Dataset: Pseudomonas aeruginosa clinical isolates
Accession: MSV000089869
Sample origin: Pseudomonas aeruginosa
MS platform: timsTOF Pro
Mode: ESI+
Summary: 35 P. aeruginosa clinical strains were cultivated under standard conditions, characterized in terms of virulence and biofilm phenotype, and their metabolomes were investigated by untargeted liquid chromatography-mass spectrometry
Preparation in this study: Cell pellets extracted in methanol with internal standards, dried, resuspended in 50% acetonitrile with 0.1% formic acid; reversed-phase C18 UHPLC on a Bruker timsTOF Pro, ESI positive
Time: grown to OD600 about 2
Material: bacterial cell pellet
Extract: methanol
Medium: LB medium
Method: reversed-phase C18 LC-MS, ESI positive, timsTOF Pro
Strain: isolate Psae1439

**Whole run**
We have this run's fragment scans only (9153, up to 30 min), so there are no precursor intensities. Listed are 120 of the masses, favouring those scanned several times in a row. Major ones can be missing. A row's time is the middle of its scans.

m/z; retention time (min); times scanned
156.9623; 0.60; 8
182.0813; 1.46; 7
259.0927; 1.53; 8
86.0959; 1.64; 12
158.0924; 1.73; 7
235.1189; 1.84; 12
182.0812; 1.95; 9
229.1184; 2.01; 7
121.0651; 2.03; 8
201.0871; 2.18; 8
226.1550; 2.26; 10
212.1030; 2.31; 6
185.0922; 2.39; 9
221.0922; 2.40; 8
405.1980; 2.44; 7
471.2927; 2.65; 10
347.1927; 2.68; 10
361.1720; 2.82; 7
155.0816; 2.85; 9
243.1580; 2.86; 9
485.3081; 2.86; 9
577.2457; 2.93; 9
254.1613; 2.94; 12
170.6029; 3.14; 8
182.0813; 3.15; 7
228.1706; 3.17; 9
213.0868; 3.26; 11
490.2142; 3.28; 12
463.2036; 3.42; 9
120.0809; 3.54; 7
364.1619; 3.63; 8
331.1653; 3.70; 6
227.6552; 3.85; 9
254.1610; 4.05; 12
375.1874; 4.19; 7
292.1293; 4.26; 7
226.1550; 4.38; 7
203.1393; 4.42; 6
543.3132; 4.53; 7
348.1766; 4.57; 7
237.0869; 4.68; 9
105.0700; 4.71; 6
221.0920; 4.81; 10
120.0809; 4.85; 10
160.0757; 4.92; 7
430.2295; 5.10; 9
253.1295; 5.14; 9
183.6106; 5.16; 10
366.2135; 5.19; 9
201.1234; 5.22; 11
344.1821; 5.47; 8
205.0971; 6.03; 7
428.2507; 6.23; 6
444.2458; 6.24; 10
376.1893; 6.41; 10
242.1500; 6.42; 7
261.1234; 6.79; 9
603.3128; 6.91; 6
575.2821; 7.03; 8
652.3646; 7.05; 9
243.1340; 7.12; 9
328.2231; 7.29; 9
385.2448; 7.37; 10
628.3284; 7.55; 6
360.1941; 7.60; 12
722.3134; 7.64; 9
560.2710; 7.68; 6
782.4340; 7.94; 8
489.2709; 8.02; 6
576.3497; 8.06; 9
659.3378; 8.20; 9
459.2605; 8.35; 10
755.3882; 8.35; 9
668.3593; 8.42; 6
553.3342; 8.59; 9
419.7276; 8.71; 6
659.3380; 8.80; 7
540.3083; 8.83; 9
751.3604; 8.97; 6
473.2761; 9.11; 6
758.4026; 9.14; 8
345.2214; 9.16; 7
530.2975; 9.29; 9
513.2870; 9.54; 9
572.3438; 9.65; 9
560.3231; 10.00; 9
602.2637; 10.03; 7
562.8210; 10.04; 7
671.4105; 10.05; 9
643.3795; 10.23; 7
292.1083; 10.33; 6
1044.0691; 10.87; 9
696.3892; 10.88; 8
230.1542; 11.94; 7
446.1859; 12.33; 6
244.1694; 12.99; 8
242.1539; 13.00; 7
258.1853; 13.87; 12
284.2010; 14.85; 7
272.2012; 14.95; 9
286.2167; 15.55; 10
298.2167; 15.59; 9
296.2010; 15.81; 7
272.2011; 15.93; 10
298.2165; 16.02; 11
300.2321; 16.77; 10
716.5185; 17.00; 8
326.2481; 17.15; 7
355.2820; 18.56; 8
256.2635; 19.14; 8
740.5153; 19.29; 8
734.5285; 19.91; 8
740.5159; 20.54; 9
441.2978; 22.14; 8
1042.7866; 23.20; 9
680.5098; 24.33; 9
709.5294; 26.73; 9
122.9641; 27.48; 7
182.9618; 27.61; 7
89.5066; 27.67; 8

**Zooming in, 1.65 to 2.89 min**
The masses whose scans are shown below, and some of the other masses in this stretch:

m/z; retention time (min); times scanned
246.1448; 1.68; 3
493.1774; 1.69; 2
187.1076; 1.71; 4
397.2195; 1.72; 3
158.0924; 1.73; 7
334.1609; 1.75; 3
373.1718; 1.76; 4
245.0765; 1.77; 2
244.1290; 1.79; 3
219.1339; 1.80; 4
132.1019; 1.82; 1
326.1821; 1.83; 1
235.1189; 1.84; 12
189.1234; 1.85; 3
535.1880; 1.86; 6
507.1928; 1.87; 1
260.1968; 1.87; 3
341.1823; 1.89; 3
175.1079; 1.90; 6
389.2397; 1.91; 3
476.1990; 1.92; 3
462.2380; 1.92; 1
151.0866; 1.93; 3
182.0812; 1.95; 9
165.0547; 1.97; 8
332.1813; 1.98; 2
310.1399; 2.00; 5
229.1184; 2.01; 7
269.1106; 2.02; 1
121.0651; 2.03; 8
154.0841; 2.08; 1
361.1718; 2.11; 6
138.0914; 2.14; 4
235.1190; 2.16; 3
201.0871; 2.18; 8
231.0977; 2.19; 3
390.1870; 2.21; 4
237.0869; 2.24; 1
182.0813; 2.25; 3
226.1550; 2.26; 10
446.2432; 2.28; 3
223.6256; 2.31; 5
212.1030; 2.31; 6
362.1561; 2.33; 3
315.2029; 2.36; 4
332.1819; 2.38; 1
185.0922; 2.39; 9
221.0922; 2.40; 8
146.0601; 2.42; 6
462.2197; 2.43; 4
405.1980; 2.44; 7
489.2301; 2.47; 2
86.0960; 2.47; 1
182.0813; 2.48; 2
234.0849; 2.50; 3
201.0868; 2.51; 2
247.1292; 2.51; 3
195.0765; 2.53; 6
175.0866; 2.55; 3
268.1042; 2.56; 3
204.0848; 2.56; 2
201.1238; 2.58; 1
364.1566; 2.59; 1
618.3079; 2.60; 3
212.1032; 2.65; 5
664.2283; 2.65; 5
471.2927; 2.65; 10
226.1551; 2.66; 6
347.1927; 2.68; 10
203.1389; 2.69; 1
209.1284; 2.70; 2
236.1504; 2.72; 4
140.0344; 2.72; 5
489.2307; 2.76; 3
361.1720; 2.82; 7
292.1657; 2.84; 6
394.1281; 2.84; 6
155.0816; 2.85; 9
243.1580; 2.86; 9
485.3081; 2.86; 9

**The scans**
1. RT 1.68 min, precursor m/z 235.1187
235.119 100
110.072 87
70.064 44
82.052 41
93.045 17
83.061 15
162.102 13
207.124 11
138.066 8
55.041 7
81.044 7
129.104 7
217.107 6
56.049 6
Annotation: Likely Cyclo(his-pro), O=C1C(Cc2cnc[nH]2)N=C(O)C2CCCN12 (C11H14N4O2, [M+H]+). Confidence 0.83. Likely class: Carboxylic acids and derivatives.
Fragment ions: m/z 56.049 C3H6N+ loss of C8H9N3O2; m/z 70.064 C4H8N+ pyrrolinium (proline/pyrrolidine immonium); m/z 81.044 C4H5N2+ loss of C7H10N2O2; m/z 83.061 C4H7N2+ loss of C7H8N2O2; m/z 93.045 C5H5N2+ loss of C6H10N2O2; m/z 110.072 C5H8N3+ histidine immonium; m/z 138.066 C6H8N3O+ loss of C5H7NO; m/z 207.124 C10H15N4O+ loss of CO; m/z 235.119 C11H15N4O2+ precursor
Chance of each structure for C11H14N4O2 [M+H]+: Cyclo(his-pro), O=C1C(Cc2cnc[nH]2)N=C(O)C2CCCN12 0.83; other 0.17

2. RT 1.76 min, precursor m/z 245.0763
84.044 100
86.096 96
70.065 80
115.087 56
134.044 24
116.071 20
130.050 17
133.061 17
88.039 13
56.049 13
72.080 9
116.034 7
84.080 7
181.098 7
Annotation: The ion is C9H13N2O6+. Possibly formed in the source. Confidence 1.00.
Fragment ions: m/z 56.049 C3H6N+ loss of C6H7NO6; m/z 70.065 C4H8N+ loss of C5H5NO6; m/z 72.080 C4H10N+ loss of C5H3NO6; m/z 84.044 C4H6NO+ loss of C5H7NO5; m/z 84.080 C5H10N+ loss of C4H3NO6; m/z 88.039 C3H6NO2+ loss of C6H7NO4; m/z 115.087 C5H11N2O+ loss of C4H2O5; m/z 116.034 C4H6NO3+ loss of C5H7NO3; m/z 116.071 C5H10NO2+ loss of C4H3NO4; m/z 130.050 C5H8NO3+ loss of C4H5NO3; m/z 133.061 C4H9N2O3+ loss of C5H4O3; m/z 134.044 C4H8NO4+ loss of C5H5NO2

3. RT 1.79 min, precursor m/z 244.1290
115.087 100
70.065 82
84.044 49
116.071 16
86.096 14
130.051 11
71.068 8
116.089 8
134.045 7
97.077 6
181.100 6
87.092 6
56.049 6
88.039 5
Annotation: The ion is C10H18N3O4+. Confidence 1.00.
Fragment ions: m/z 70.065 C4H8N+ loss of C6H10N2O4; m/z 84.044 C4H6NO+ loss of C6H12N2O3; m/z 86.096 C5H12N+ loss of C5H6N2O4; m/z 87.092 C4H11N2+ loss of C6H7NO4; m/z 88.039 C3H6NO2+ loss of C7H12N2O2; m/z 97.077 C5H9N2+ loss of C5H9NO4; m/z 115.087 C5H11N2O+ loss of C5H7NO3; m/z 116.071 C5H10NO2+ loss of C5H8N2O2; m/z 130.051 C5H8NO3+ loss of C5H10N2O; m/z 134.045 C4H8NO4+ loss of C6H10N2

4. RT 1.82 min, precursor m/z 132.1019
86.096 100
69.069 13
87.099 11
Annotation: Likely formula C6H13NO2 ([M+H]+, ion C6H14NO2+). Confidence 0.99.
Fragment ions: m/z 69.069 C5H9+ loss of CH5NO2; m/z 86.096 C5H12N+ loss of CH2O2
Chance of each structure for C6H13NO2 [M+H]+: Isoleucine, CCC(C)C(N)C(=O)O 0.42; other 0.58

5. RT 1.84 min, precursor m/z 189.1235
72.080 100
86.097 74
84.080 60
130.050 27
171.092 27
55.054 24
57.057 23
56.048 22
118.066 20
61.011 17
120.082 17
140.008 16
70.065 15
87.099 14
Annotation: The ion is C8H17N2O3+. Confidence 1.00. Likely class: Carboxylic acids and derivatives.
Fragment ions: m/z 55.054 C4H7+ loss of C4H10N2O3; m/z 70.065 C4H8N+ loss of C4H9NO3; m/z 72.080 C4H10N+ loss of C4H7NO3; m/z 84.080 C5H10N+ loss of C3H7NO3; m/z 86.097 C5H12N+ loss of C3H5NO3; m/z 118.066 C8H8N+; m/z 130.050 C5H8NO3+ loss of C3H9N

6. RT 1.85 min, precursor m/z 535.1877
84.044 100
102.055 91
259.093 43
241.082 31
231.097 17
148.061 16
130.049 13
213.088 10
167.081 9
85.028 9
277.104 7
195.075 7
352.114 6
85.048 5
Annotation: Likely formula C20H30N4O13 ([M+H]+, ion C20H31N4O13+). Confidence 0.99.
Fragment ions: m/z 84.044 C4H6NO+; m/z 85.028 C4H5O2+; m/z 102.055 C4H8NO2+; m/z 130.049 C5H8NO3+; m/z 148.061 C5H10NO4+; m/z 167.081 C8H11N2O2+; m/z 213.088 C9H13N2O4+; m/z 231.097 C9H15N2O5+; m/z 241.082 C10H13N2O5+; m/z 259.093 C10H15N2O6+; m/z 277.104 C10H17N2O7+; m/z 352.114 C15H18N3O7+ loss of C5H13NO6
Chance of each structure for C20H30N4O13 [M+H]+: NC(CCC(=O)O)C(=O)NC(CCC(=O)O)C(=O)NC(CCC(=O)O)C(=O)NC(CCC(=O)O)C(=O)O (in silico) 0.12; NC(CCC(=O)NC(CCC(=O)O)C(=O)NC(CCC(=O)NC(CCC(=O)O)C(=O)O)C(=O)O)C(=O)O 0.06; NC(CCC(=O)O)C(=O)NC(CCC(=O)NC(CCC(=O)NC(CCC(=O)O)C(=O)O)C(=O)O)C(=O)O 0.03; other 0.79

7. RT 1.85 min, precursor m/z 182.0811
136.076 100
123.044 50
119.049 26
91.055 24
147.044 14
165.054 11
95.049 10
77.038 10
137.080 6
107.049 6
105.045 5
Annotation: [M+H]+, C9H11NO3, NC(Cc1ccc(O)cc1)C(=O)O, Tyrosine [level 2].
Fragment ions: m/z 91.055 C7H7+ loss of C2H5NO3; m/z 95.049 C6H7O+ loss of C3H5NO2; m/z 107.049 C7H7O+ loss of C2H5NO2; m/z 119.049 C8H7O+ loss of CH5NO2; m/z 123.044 C7H7O2+ loss of C2H5NO; m/z 136.076 C8H10NO+ loss of CH2O2; m/z 147.044 C9H7O2+ loss of H2O + NH3; m/z 165.054 C9H9O3+ loss of NH3

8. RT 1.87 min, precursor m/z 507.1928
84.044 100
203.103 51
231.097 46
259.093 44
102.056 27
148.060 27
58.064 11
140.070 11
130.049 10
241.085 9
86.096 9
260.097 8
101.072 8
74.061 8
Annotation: Likely formula C19H30N4O12 ([M+H]+, ion C19H31N4O12+). Confidence 0.95.
Fragment ions: m/z 58.064 C3H8N+; m/z 84.044 C4H6NO+; m/z 86.096 C5H12N+; m/z 130.049 C5H8NO3+; m/z 140.070 C7H10NO2+; m/z 203.103 C8H15N2O4+; m/z 231.097 C9H15N2O5+; m/z 259.093 C10H15N2O6+
Chance of each structure for C19H30N4O12 [M+H]+: CC(O)C(N)C(=O)NC(CCC(=O)O)C(=O)NC(CCC(=O)O)C(=O)NC(CCC(=O)O)C(=O)O (in silico) 0.11; other 0.89

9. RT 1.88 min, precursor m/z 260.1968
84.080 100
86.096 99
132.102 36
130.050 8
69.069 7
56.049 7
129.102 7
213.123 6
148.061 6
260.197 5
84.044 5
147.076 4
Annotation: Likely formula C12H25N3O3 ([M+H]+, ion C12H26N3O3+). Confidence 0.95. Likely class: Carboxylic acids and derivatives.
Fragment ions: m/z 56.049 C3H6N+; m/z 69.069 C5H9+ loss of C7H17N3O3; m/z 84.044 C4H6NO+ loss of C8H20N2O2; m/z 84.080 C5H10N+ loss of C7H16N2O3; m/z 86.096 C5H12N+ loss of C7H14N2O3; m/z 129.102 C6H13N2O+ loss of C6H13NO2; m/z 130.050 C5H8NO3+ loss of C7H18N2; m/z 132.102 C6H14NO2+ loss of C6H12N2O; m/z 147.076 C5H11N2O3+ loss of C7H15N; m/z 260.197 C12H26N3O3+ precursor

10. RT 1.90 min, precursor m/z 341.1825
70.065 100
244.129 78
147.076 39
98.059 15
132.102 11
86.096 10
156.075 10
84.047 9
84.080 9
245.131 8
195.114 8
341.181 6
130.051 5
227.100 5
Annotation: Likely Pro-Pro-Gln, NC(=O)CCC(NC(=O)C1CCCN1C(=O)C1CCCN1)C(=O)O or a close isomer (C15H24N4O5, [M+H]+). Confidence 0.72.
Fragment ions: m/z 70.065 C4H8N+; m/z 84.080 C5H10N+; m/z 86.096 C5H12N+; m/z 98.059 C5H8NO+; m/z 132.102 C6H14NO2+; m/z 147.076 C5H11N2O3+ loss of C10H14N2O2; m/z 195.114 C10H15N2O2+ loss of C5H10N2O3; m/z 244.129 C10H18N3O4+ loss of C5H7NO; m/z 341.181 C15H25N4O5+ precursor

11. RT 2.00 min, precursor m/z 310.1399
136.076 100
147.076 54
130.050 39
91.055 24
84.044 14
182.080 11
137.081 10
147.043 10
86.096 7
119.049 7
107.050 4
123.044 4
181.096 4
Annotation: Likely tyrosylglutamine, NC(=O)CCC(NC(=O)C(N)Cc1ccc(O)cc1)C(=O)O or a close isomer (C14H19N3O5, [M+H]+). Confidence 0.75.
Fragment ions: m/z 84.044 C4H6NO+; m/z 86.096 C5H12N+; m/z 91.055 C7H7+; m/z 107.050 C7H7O+; m/z 119.049 C8H7O+ loss of C6H13N3O4; m/z 123.044 C7H7O2+ loss of C7H13N3O3; m/z 130.050 C5H8NO3+ loss of C9H12N2O2; m/z 136.076 C8H10NO+ loss of C6H10N2O4; m/z 147.076 C5H11N2O3+ loss of C9H9NO2; m/z 181.096 C9H13N2O2+ loss of C5H7NO3; m/z 182.080 C9H12NO3+ loss of C5H8N2O2

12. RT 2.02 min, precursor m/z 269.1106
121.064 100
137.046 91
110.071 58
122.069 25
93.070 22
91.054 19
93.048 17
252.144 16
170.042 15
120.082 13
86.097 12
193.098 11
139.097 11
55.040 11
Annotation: Likely formula C10H18N2O5 ([M+Na]+, ion C10H18N2NaO5+). This ion alone may not settle the call. Confidence 0.89.
Fragment ions: m/z 86.097 C5H12N+ loss of C5H6NNaO5; m/z 91.054 C7H7+; m/z 93.070 C7H9+ loss of C3H9N2NaO5; m/z 120.082 C8H10N+; m/z 121.064 C8H9O+; m/z 170.042 C5H9NNaO4+ loss of C5H9NO; m/z 193.098 C10H13N2O2+

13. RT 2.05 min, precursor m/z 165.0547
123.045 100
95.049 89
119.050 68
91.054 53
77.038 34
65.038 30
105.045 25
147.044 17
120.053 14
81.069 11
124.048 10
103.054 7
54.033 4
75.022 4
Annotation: Appears at about the same time as scan 7, and the two masses fit one molecule, C9H11NO3, as [M+H]+ there and [M+H-NH3]+ here. The ion is then C9H9O3+.
Fragment ions: m/z 65.038 C5H5+ loss of C4H4O3; m/z 77.038 C6H5+ loss of C3H4O3; m/z 81.069 C6H9+ loss of C3O3; m/z 91.054 C7H7+ loss of C2H2O3; m/z 95.049 C6H7O+ loss of C3H2O2; m/z 103.054 C8H7+ loss of CH2O3; m/z 119.050 C8H7O+ loss of CH2O2; m/z 123.045 C7H7O2+ loss of C2H2O; m/z 147.044 C9H7O2+ loss of H2O

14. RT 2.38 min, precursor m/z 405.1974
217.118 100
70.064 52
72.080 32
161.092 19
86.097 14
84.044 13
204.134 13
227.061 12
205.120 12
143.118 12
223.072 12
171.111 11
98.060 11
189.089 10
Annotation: Tentative composition C16H29N4O8+. Confidence 0.80.
Fragment ions: m/z 70.064 C4H8N+; m/z 72.080 C4H10N+; m/z 84.044 C4H6NO+; m/z 86.097 C5H12N+; m/z 98.060 C5H8NO+; m/z 143.118 C7H15N2O+; m/z 161.092 C6H13N2O3+; m/z 204.134 C8H18N3O3+; m/z 217.118 C9H17N2O4+ loss of C7H12N2O4
Chance of each structure for C16H28N4O8 [M+H]+: O=C(O)CN1CCCN(CC(=O)O)CCN(CC(=O)O)CN(CC(=O)O)CC1 0.08; CC(O)C(NC(=O)C1CCCN1C(=O)C(NC(=O)C(N)CO)C(C)O)C(=O)O (in silico) 0.05; CC(O)C(N)C(=O)NC(CO)C(=O)N1CCCC1C(=O)NC(C(=O)O)C(C)O (in silico) 0.04; other 0.83

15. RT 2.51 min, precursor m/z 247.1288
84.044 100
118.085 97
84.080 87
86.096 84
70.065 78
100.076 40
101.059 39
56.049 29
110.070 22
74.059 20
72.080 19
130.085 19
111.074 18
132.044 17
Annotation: Likely formula C10H18N2O5 ([M+H]+, ion C10H19N2O5+). Confidence 0.80.
Fragment ions: m/z 56.049 C3H6N+ loss of C7H13NO5; m/z 70.065 C4H8N+ loss of C6H11NO5; m/z 72.080 C4H10N+ loss of C6H9NO5; m/z 74.059 C3H8NO+ loss of C7H11NO4; m/z 84.044 C4H6NO+ loss of C6H13NO4; m/z 84.080 C5H10N+ loss of C5H9NO5; m/z 86.096 C5H12N+ loss of C5H7NO5; m/z 100.076 C5H10NO+ loss of C5H9NO4; m/z 101.059 C5H9O2+ loss of C5H10N2O3; m/z 132.044 C8H6NO+
Chance of each structure for C10H18N2O5 [M+H]+: gamma-glutamylvaline, CC(C)C(NC(=O)CCC(N)C(=O)O)C(=O)O 0.18; 2-amino-5-[[(1S)-1-carboxybutyl]amino]-5-oxopentanoic acid, CCCC(NC(=O)CCC(N)C(=O)O)C(=O)O 0.05; H-glu-val-oh, CC(C)C(NC(=O)C(N)CCC(=O)O)C(=O)O 0.05; 2-amino-5-(4-carboxybutylamino)-5-oxopentanoic acid, NC(CCC(=O)NCCCCC(=O)O)C(=O)O (in silico) 0.05; other 0.67

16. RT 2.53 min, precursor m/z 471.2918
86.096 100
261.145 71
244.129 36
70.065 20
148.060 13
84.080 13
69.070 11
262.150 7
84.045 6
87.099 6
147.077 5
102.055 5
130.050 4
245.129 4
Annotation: Likely formula C21H38N6O6 ([M+H]+, ion C21H39N6O6+). A better scan would help confirm this. Confidence 0.89.
Fragment ions: m/z 69.070 C5H9+; m/z 70.065 C4H8N+; m/z 84.045 C4H6NO+; m/z 84.080 C5H10N+; m/z 86.096 C5H12N+; m/z 102.055 C4H8NO2+; m/z 130.050 C5H8NO3+; m/z 147.077 C5H11N2O3+; m/z 148.060 C5H10NO4+; m/z 244.129 C10H18N3O4+; m/z 245.129 C14H17N2O2+; m/z 261.145 C11H21N2O5+
Chance of each structure for C21H38N6O6 [M+H]+: CC(C)C(NC(=O)C(N)CCCCN)C(=O)N1CCCC1C(=O)NC(CCC(N)=O)C(=O)O (in silico) 0.16; other 0.84

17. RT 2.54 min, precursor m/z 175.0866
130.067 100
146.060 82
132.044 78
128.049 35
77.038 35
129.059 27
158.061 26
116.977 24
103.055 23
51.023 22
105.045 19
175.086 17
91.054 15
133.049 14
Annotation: Likely formula C10H10N2O ([M+H]+, ion C10H11N2O+). A better scan would help confirm this. Confidence 0.86.
Fragment ions: m/z 51.023 C4H3+ loss of C6H8N2O; m/z 77.038 C6H5+ loss of C4H6N2O; m/z 91.054 C7H7+ loss of C3H4N2O; m/z 103.055 C8H7+ loss of C2H4N2O; m/z 105.045 C6H5N2+ loss of C4H6O; m/z 128.049 C9H6N+ loss of CH5NO; m/z 132.044 C8H6NO+ loss of C2H5N; m/z 146.060 C9H8NO+ loss of CH3N; m/z 158.061 C10H8NO+ loss of NH3; m/z 175.086 C10H11N2O+ precursor

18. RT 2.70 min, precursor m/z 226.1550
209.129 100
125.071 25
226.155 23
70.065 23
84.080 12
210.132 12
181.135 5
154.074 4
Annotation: Likely formula C11H19N3O2 ([M+H]+, ion C11H20N3O2+). Confidence 0.82. Likely class: Carboxylic acids and derivatives.
Fragment ions: m/z 70.065 C4H8N+ loss of C7H12N2O2; m/z 84.080 C5H10N+ loss of C6H10N2O2; m/z 125.071 C6H9N2O+ loss of C5H11NO; m/z 209.129 C11H17N2O2+ loss of NH3; m/z 226.155 C11H20N3O2+ precursor

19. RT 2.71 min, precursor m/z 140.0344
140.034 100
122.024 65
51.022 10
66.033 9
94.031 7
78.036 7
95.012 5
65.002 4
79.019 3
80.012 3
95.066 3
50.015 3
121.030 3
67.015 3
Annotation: Likely formula C6H5NO3 ([M+H]+, ion C6H6NO3+). Confidence 0.95.
Fragment ions: m/z 65.002 C4HO+ loss of C2H5NO2; m/z 66.033 C4H4N+ loss of C2H2O3; m/z 80.012 C4H2NO+ loss of C2H4O2; m/z 95.012 C5H3O2+ loss of CH3NO; m/z 122.024 C6H4NO2+ loss of H2O; m/z 140.034 C6H6NO3+ precursor
Chance of each structure for C6H5NO3 [M+H]+: 2-nitrophenol, O=[N+]([O-])c1ccccc1O 0.15; 6-hydroxynicotinate, O=C(O)c1ccc(=O)[nH]c1 0.06; 2-oxo-1H-pyridine-3-carboxylic acid, O=C(O)c1ccc[nH]c1=O 0.03; other 0.76

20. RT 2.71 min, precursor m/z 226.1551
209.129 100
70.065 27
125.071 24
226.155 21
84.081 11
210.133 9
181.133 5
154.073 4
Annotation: The ion is C11H20N3O2+. Confidence 0.99.
Fragment ions: m/z 70.065 C4H8N+ loss of C7H12N2O2; m/z 84.081 C5H10N+ loss of C6H10N2O2; m/z 125.071 C6H9N2O+ loss of C5H11NO; m/z 181.133 C10H17N2O+ loss of CH3NO; m/z 209.129 C11H17N2O2+ loss of NH3; m/z 226.155 C11H20N3O2+ precursor

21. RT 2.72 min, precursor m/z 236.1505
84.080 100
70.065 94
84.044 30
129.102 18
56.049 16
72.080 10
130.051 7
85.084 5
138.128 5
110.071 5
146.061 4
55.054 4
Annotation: The ion is C11H18N5O+. This ion alone may not settle the call. Confidence 0.97.
Fragment ions: m/z 55.054 C4H7+ loss of C7H11N5O; m/z 56.049 C3H6N+ loss of C8H12N4O; m/z 70.065 C4H8N+ loss of C7H10N4O; m/z 72.080 C4H10N+ loss of C7H8N4O; m/z 84.044 C4H6NO+ loss of C7H12N4; m/z 84.080 C5H10N+ loss of C6H8N4O; m/z 110.071 C5H8N3+ loss of C6H10N2O; m/z 129.102 C6H13N2O+ loss of C5H5N3; m/z 138.128 C9H16N+ loss of C2H2N4O; m/z 146.061 C9H8NO+ loss of C2H10N4

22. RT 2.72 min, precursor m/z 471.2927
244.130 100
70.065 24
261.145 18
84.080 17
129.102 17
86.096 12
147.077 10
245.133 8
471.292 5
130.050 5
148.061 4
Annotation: Likely formula C21H38N6O6 ([M+H]+, ion C21H39N6O6+). Confidence 1.00. Likely class: Carboxylic acids and derivatives.
Fragment ions: m/z 70.065 C4H8N+; m/z 84.080 C5H10N+; m/z 86.096 C5H12N+; m/z 129.102 C6H13N2O+; m/z 130.050 C5H8NO3+; m/z 147.077 C5H11N2O3+; m/z 148.061 C5H10NO4+; m/z 244.130 C10H18N3O4+; m/z 261.145 C11H21N2O5+; m/z 471.292 C21H39N6O6+ precursor
Chance of each structure for C21H38N6O6 [M+H]+: CC(C)C(NC(=O)C(N)CCCCN)C(=O)N1CCCC1C(=O)NC(CCC(N)=O)C(=O)O (in silico) 0.20; other 0.80

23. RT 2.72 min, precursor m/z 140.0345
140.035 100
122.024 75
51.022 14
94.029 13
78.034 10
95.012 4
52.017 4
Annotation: C6H5NO3, seen as [M+H]+. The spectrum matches 6-hydroxynicotinate, c1(O)ccc(C(=O)O)cn1 (MSI level 2).
Fragment ions: m/z 51.022 C4H3+ loss of C2H3NO3; m/z 78.034 C5H4N+ loss of CH2O3; m/z 94.029 C5H4NO+ loss of CH2O2; m/z 95.012 C5H3O2+ loss of CH3NO; m/z 122.024 C6H4NO2+ loss of H2O; m/z 140.035 C6H6NO3+ precursor

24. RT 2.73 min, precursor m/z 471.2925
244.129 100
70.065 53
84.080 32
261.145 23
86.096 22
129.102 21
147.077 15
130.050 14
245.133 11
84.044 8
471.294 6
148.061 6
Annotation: Likely formula C21H38N6O6 ([M+H]+, ion C21H39N6O6+). Confidence 1.00. Likely class: Carboxylic acids and derivatives.
Fragment ions: m/z 70.065 C4H8N+; m/z 84.044 C4H6NO+; m/z 84.080 C5H10N+; m/z 86.096 C5H12N+; m/z 129.102 C6H13N2O+; m/z 130.050 C5H8NO3+; m/z 147.077 C5H11N2O3+; m/z 148.061 C5H10NO4+; m/z 244.129 C10H18N3O4+; m/z 261.145 C11H21N2O5+; m/z 471.294 C21H39N6O6+ precursor
Chance of each structure for C21H38N6O6 [M+H]+: CC(C)C(NC(=O)C(N)CCCCN)C(=O)N1CCCC1C(=O)NC(CCC(N)=O)C(=O)O (in silico) 0.20; other 0.80

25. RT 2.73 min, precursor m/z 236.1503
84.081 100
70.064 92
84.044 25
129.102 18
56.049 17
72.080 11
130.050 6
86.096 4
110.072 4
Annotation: The ion is C11H18N5O+. This ion alone may not settle the call. Confidence 0.97.
Fragment ions: m/z 56.049 C3H6N+ loss of C8H12N4O; m/z 70.064 C4H8N+ loss of C7H10N4O; m/z 84.044 C4H6NO+ loss of C7H12N4; m/z 84.081 C5H10N+ loss of C6H8N4O; m/z 86.096 C5H12N+ loss of C6H6N4O; m/z 110.072 C5H8N3+ loss of C6H10N2O; m/z 129.102 C6H13N2O+ loss of C5H5N3

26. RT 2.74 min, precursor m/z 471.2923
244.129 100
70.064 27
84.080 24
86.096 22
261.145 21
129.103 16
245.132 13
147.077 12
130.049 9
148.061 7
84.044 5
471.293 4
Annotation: Likely formula C21H38N6O6 ([M+H]+, ion C21H39N6O6+). Confidence 1.00. Likely class: Carboxylic acids and derivatives.
Fragment ions: m/z 70.064 C4H8N+; m/z 84.044 C4H6NO+; m/z 84.080 C5H10N+; m/z 86.096 C5H12N+; m/z 129.103 C6H13N2O+; m/z 130.049 C5H8NO3+; m/z 147.077 C5H11N2O3+; m/z 148.061 C5H10NO4+; m/z 244.129 C10H18N3O4+; m/z 261.145 C11H21N2O5+; m/z 471.293 C21H39N6O6+ precursor
Chance of each structure for C21H38N6O6 [M+H]+: CC(C)C(NC(=O)C(N)CCCCN)C(=O)N1CCCC1C(=O)NC(CCC(N)=O)C(=O)O (in silico) 0.20; other 0.80

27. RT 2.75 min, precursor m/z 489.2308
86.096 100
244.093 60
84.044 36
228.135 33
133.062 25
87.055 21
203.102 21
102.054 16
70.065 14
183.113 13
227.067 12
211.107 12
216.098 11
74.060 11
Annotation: Likely formula C19H32N6O9 ([M+H]+, ion C19H33N6O9+). Confidence 0.98. Likely class: Polypeptides.
Fragment ions: m/z 70.065 C4H8N+; m/z 74.060 C3H8NO+; m/z 84.044 C4H6NO+; m/z 86.096 C5H12N+; m/z 87.055 C3H7N2O+; m/z 102.054 C4H8NO2+; m/z 133.062 C4H9N2O3+; m/z 183.113 C9H15N2O2+; m/z 211.107 C10H15N2O3+; m/z 216.098 C8H14N3O4+; m/z 227.067 C9H11N2O5+; m/z 228.135 C10H18N3O3+; m/z 244.093 C9H14N3O5+
Chance of each structure for C19H32N6O9 [M+H]+: CC(C)CC(N)C(=O)NC(CC(N)=O)C(=O)NC(CCC(=O)O)C(=O)NC(CC(N)=O)C(=O)O (in silico) 0.09; CCC(C)C(N)C(=O)NC(CC(N)=O)C(=O)NC(CCC(=O)O)C(=O)NC(CC(N)=O)C(=O)O (in silico) 0.04; other 0.87

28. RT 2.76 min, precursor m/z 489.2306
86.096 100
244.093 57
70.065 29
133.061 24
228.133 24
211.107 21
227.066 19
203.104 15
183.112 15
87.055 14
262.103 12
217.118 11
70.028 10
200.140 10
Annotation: Likely formula C19H32N6O9 ([M+H]+, ion C19H33N6O9+). Confidence 0.98. Likely class: Polypeptides.
Fragment ions: m/z 70.065 C4H8N+; m/z 86.096 C5H12N+; m/z 87.055 C3H7N2O+; m/z 133.061 C4H9N2O3+; m/z 183.112 C9H15N2O2+; m/z 200.140 C9H18N3O2+; m/z 203.104 C9H11N6+; m/z 211.107 C10H15N2O3+; m/z 217.118 C9H17N2O4+; m/z 227.066 C9H11N2O5+; m/z 244.093 C9H14N3O5+; m/z 262.103 C9H16N3O6+
Chance of each structure for C19H32N6O9 [M+H]+: CC(C)CC(N)C(=O)NC(CC(N)=O)C(=O)NC(CCC(=O)O)C(=O)NC(CC(N)=O)C(=O)O (in silico) 0.09; CCC(C)C(N)C(=O)NC(CC(N)=O)C(=O)NC(CCC(=O)O)C(=O)NC(CC(N)=O)C(=O)O (in silico) 0.04; other 0.87

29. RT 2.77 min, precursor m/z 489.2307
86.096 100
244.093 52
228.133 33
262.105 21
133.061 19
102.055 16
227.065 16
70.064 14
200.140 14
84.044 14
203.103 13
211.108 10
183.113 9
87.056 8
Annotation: Likely formula C19H32N6O9 ([M+H]+, ion C19H33N6O9+). Confidence 0.98. Likely class: Polypeptides.
Fragment ions: m/z 70.064 C4H8N+; m/z 84.044 C4H6NO+; m/z 86.096 C5H12N+; m/z 87.056 C3H7N2O+; m/z 102.055 C4H8NO2+; m/z 133.061 C4H9N2O3+; m/z 183.113 C9H15N2O2+; m/z 200.140 C9H18N3O2+; m/z 211.108 C10H15N2O3+; m/z 227.065 C7H9N5O4+•; m/z 244.093 C9H14N3O5+
Chance of each structure for C19H32N6O9 [M+H]+: CC(C)CC(N)C(=O)NC(CC(N)=O)C(=O)NC(CCC(=O)O)C(=O)NC(CC(N)=O)C(=O)O (in silico) 0.09; CCC(C)C(N)C(=O)NC(CC(N)=O)C(=O)NC(CCC(=O)O)C(=O)NC(CC(N)=O)C(=O)O (in silico) 0.04; other 0.87

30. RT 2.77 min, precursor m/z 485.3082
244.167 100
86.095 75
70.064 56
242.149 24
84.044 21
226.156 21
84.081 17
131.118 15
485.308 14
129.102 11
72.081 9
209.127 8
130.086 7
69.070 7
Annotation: Likely formula C22H40N6O6 ([M+H]+, ion C22H41N6O6+). Confidence 0.95.
Fragment ions: m/z 69.070 C5H9+; m/z 72.081 C4H10N+; m/z 84.044 C4H6NO+; m/z 84.081 C5H10N+; m/z 129.102 C6H13N2O+; m/z 130.086 C6H12NO2+; m/z 131.118 C6H15N2O+; m/z 226.156 C11H20N3O2+; m/z 244.167 C11H22N3O3+; m/z 485.308 C22H41N6O6+ precursor
Chance of each structure for C22H40N6O6 [M+H]+: CCC(C)C(N)C(=O)NC(CCC(N)=O)C(=O)N1CCCC1C(=O)NC(CCCCN)C(=O)O (in silico) 0.17; CC(C)CC(N)C(=O)NC(CCC(N)=O)C(=O)N1CCCC1C(=O)NC(CCCCN)C(=O)O (in silico) 0.03; other 0.80

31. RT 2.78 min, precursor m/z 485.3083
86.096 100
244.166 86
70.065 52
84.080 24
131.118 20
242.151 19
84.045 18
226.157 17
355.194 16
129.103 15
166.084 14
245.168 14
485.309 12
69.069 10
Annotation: Likely formula C22H40N6O6 ([M+H]+, ion C22H41N6O6+). Confidence 0.95. Likely class: Polypeptides.
Fragment ions: m/z 69.069 C5H9+; m/z 70.065 C4H8N+; m/z 84.045 C4H6NO+; m/z 86.096 C5H12N+; m/z 129.103 C6H13N2O+; m/z 131.118 C6H15N2O+; m/z 242.151 C11H20N3O3+; m/z 244.166 C11H22N3O3+; m/z 485.309 C22H41N6O6+ precursor
Chance of each structure for C22H40N6O6 [M+H]+: CCC(C)C(N)C(=O)NC(CCC(N)=O)C(=O)N1CCCC1C(=O)NC(CCCCN)C(=O)O (in silico) 0.17; CC(C)CC(N)C(=O)NC(CCC(N)=O)C(=O)N1CCCC1C(=O)NC(CCCCN)C(=O)O (in silico) 0.03; other 0.80

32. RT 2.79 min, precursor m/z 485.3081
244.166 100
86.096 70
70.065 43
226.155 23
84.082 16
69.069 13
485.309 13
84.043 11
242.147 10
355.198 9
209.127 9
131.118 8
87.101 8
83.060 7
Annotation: Likely formula C22H40N6O6 ([M+H]+, ion C22H41N6O6+). Confidence 0.95. Likely class: Polypeptides.
Fragment ions: m/z 69.069 C5H9+; m/z 70.065 C4H8N+; m/z 83.060 C4H7N2+; m/z 84.082 C5H10N+; m/z 86.096 C5H12N+; m/z 131.118 C6H15N2O+; m/z 226.155 C11H20N3O2+; m/z 242.147 C6H20N5O5+; m/z 244.166 C11H22N3O3+; m/z 355.198 C16H27N4O5+ loss of C6H14N2O; m/z 485.309 C22H41N6O6+ precursor
Chance of each structure for C22H40N6O6 [M+H]+: CCC(C)C(N)C(=O)NC(CCC(N)=O)C(=O)N1CCCC1C(=O)NC(CCCCN)C(=O)O (in silico) 0.17; CC(C)CC(N)C(=O)NC(CCC(N)=O)C(=O)N1CCCC1C(=O)NC(CCCCN)C(=O)O (in silico) 0.03; other 0.80

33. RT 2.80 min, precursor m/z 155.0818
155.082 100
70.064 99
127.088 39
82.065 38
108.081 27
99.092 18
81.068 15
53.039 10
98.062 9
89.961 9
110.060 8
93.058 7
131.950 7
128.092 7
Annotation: The ion is C7H11N2O2+. Possibly formed in the source. Confidence 1.00.
Fragment ions: m/z 53.039 C4H5+ loss of C3H6N2O2; m/z 70.064 C4H8N+ loss of C3H3NO2; m/z 82.065 C5H8N+ loss of C2H3NO2; m/z 99.092 C5H11N2+ loss of C2O2; m/z 110.060 C6H8NO+ loss of CH3NO; m/z 155.082 C7H11N2O2+ precursor

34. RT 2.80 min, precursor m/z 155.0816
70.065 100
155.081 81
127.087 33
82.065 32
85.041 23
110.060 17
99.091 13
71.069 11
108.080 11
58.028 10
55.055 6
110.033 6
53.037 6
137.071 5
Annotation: The ion is C7H11N2O2+. Possibly formed in the source. Confidence 1.00.
Fragment ions: m/z 55.055 C4H7+ loss of C3H4N2O2; m/z 58.028 C2H4NO+ loss of C5H7NO; m/z 70.065 C4H8N+ loss of C3H3NO2; m/z 82.065 C5H8N+ loss of C2H3NO2; m/z 99.091 C5H11N2+ loss of C2O2; m/z 110.060 C6H8NO+ loss of CH3NO; m/z 127.087 C6H11N2O+ loss of CO; m/z 137.071 C7H9N2O+ loss of H2O; m/z 155.081 C7H11N2O2+ precursor

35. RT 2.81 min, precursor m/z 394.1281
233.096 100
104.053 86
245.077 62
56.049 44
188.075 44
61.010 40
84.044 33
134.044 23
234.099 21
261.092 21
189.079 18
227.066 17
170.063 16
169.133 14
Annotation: Likely formula C14H23N3O8S ([M+H]+, ion C14H24N3O8S+). Confidence 0.95.
Fragment ions: m/z 56.049 C3H6N+; m/z 61.010 C2H5S+; m/z 84.044 C4H6NO+; m/z 104.053 C4H10NS+; m/z 169.133 C9H17N2O+; m/z 170.063 C8H12NOS+; m/z 188.075 C8H14NO2S+; m/z 227.066 C9H11N2O5+ loss of C5H13NO3S; m/z 233.096 C9H17N2O3S+ loss of C5H7NO5; m/z 245.077 C9H13N2O6+ loss of C5H11NO2S; m/z 261.092 C13H15N3OS+•
Chance of each structure for C14H23N3O8S [M+H]+: Met-Glu-Asp, CSCCC(N)C(=O)NC(CCC(=O)O)C(=O)NC(CC(=O)O)C(=O)O 0.47; other 0.53

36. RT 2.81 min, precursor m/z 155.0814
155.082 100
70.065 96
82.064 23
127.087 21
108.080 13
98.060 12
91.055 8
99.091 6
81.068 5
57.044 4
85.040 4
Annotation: The ion is C7H11N2O2+. Confidence 1.00. Likely class: Carboxylic acids and derivatives. Possibly formed in the source.
Fragment ions: m/z 57.044 C2H5N2+ loss of C5H6O2; m/z 70.065 C4H8N+ loss of C3H3NO2; m/z 82.064 C5H8N+ loss of C2H3NO2; m/z 85.040 C3H5N2O+ loss of C4H6O; m/z 98.060 C5H8NO+ loss of C2H3NO; m/z 99.091 C5H11N2+ loss of C2O2; m/z 127.087 C6H11N2O+ loss of CO; m/z 155.082 C7H11N2O2+ precursor

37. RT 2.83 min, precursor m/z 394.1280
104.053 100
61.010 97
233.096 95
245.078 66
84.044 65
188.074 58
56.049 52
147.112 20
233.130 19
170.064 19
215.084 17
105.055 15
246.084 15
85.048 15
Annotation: Likely formula C14H23N3O8S ([M+H]+, ion C14H24N3O8S+). Confidence 0.96.
Fragment ions: m/z 56.049 C3H6N+; m/z 61.010 C2H5S+; m/z 84.044 C4H6NO+; m/z 104.053 C4H10NS+; m/z 170.064 C8H12NOS+; m/z 188.074 C8H14NO2S+; m/z 215.084 C9H15N2O2S+ loss of C5H9NO6; m/z 233.096 C9H17N2O3S+ loss of C5H7NO5; m/z 233.130 C13H17N2O2+; m/z 245.078 C9H13N2O6+ loss of C5H11NO2S; m/z 246.084 C9H14N2O6+•
Chance of each structure for C14H23N3O8S [M+H]+: Met-Glu-Asp, CSCCC(N)C(=O)NC(CCC(=O)O)C(=O)NC(CC(=O)O)C(=O)O 0.47; other 0.53

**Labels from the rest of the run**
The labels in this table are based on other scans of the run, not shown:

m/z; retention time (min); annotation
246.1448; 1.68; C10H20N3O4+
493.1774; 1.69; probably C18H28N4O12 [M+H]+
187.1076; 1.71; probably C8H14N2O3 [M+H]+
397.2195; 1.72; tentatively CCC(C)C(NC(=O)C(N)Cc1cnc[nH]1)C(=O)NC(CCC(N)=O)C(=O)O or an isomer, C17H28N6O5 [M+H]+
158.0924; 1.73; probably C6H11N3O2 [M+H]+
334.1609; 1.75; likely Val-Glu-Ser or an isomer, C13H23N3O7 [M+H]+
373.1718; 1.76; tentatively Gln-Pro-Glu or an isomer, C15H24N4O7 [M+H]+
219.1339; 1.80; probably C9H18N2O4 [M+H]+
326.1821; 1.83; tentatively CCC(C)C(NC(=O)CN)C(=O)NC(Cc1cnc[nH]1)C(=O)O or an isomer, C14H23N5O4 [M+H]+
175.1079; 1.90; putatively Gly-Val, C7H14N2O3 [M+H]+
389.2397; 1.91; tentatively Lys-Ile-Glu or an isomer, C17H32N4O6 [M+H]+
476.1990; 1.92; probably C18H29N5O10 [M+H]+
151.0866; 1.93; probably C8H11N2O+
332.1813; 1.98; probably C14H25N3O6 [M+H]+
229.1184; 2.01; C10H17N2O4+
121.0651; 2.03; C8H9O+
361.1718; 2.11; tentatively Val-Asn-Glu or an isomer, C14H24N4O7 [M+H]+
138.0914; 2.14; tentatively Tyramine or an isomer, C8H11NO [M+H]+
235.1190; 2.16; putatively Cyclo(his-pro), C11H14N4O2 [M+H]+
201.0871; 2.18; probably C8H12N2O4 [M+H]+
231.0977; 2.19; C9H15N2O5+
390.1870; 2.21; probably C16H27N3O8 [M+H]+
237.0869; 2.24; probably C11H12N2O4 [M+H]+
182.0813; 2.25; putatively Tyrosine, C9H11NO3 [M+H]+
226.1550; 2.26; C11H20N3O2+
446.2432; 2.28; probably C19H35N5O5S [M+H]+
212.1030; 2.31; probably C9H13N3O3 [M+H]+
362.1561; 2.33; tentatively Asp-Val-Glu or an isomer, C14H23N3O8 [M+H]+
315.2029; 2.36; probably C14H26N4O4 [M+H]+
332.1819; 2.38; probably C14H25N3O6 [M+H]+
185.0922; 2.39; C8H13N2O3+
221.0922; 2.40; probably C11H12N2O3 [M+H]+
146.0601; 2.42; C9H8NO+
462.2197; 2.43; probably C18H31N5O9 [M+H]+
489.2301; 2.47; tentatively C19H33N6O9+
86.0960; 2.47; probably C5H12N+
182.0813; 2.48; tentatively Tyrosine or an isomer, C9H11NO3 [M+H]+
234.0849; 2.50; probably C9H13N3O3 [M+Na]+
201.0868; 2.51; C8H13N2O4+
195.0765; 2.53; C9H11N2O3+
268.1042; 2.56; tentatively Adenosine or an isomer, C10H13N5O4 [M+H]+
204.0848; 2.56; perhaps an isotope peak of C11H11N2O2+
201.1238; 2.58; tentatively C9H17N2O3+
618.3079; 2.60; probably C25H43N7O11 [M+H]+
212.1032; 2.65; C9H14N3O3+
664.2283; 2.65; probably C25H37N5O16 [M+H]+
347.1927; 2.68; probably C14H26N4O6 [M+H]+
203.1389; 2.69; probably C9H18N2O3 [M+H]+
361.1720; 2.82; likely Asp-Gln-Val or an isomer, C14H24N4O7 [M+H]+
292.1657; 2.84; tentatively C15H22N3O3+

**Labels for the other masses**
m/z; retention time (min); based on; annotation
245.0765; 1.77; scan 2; C9H13N2O6+
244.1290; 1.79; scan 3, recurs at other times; C10H18N3O4+ (perhaps background, or a peak's tail)
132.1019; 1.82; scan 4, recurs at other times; probably C6H13NO2 [M+H]+ (perhaps background, or a peak's tail)
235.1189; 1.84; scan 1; likely Cyclo(his-pro), C11H14N4O2 [M+H]+
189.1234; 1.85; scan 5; C8H17N2O3+
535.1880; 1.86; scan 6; probably C20H30N4O13 [M+H]+
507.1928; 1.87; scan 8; probably C19H30N4O12 [M+H]+
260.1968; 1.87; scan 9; probably C12H25N3O3 [M+H]+
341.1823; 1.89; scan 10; likely Pro-Pro-Gln or an isomer, C15H24N4O5 [M+H]+
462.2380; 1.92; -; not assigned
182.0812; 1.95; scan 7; putatively Tyrosine, C9H11NO3 [M+H]+
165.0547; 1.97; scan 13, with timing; probably [M+H-NH3]+ of the molecule that gives 182.0812 (putatively Tyrosine)
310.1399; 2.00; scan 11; likely tyrosylglutamine or an isomer, C14H19N3O5 [M+H]+
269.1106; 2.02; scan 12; probably C10H18N2O5 [M+Na]+
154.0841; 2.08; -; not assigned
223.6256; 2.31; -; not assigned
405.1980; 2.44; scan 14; tentatively C16H29N4O8+
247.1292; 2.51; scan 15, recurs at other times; probably C10H18N2O5 [M+H]+ (perhaps background, or a peak's tail)
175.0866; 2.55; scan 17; probably C10H10N2O [M+H]+
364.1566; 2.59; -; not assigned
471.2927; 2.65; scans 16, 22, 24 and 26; probably C21H38N6O6 [M+H]+
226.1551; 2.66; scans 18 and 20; probably C11H19N3O2 [M+H]+
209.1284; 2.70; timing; probably [M+H-NH3]+ of the molecule that gives 226.1551 (C11H19N3O2)
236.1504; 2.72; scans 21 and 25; probably C11H18N5O+
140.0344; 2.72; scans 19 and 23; putatively 6-hydroxynicotinate, C6H5NO3 [M+H]+
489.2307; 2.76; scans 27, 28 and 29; probably C19H32N6O9 [M+H]+
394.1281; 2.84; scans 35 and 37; probably C14H23N3O8S [M+H]+
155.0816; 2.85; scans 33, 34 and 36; C7H11N2O2+
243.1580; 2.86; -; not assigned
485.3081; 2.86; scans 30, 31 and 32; probably C22H40N6O6 [M+H]+

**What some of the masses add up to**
- At 1.95 min, 2 masses probably come from one molecule, putatively Tyrosine (C9H11NO3): 182.0812 [M+H]+ and 165.0547 [M+H-NH3]+.
- At 2.66 min, 2 masses probably come from one molecule, C11H19N3O2: 226.1551 [M+H]+ and 209.1284 [M+H-NH3]+.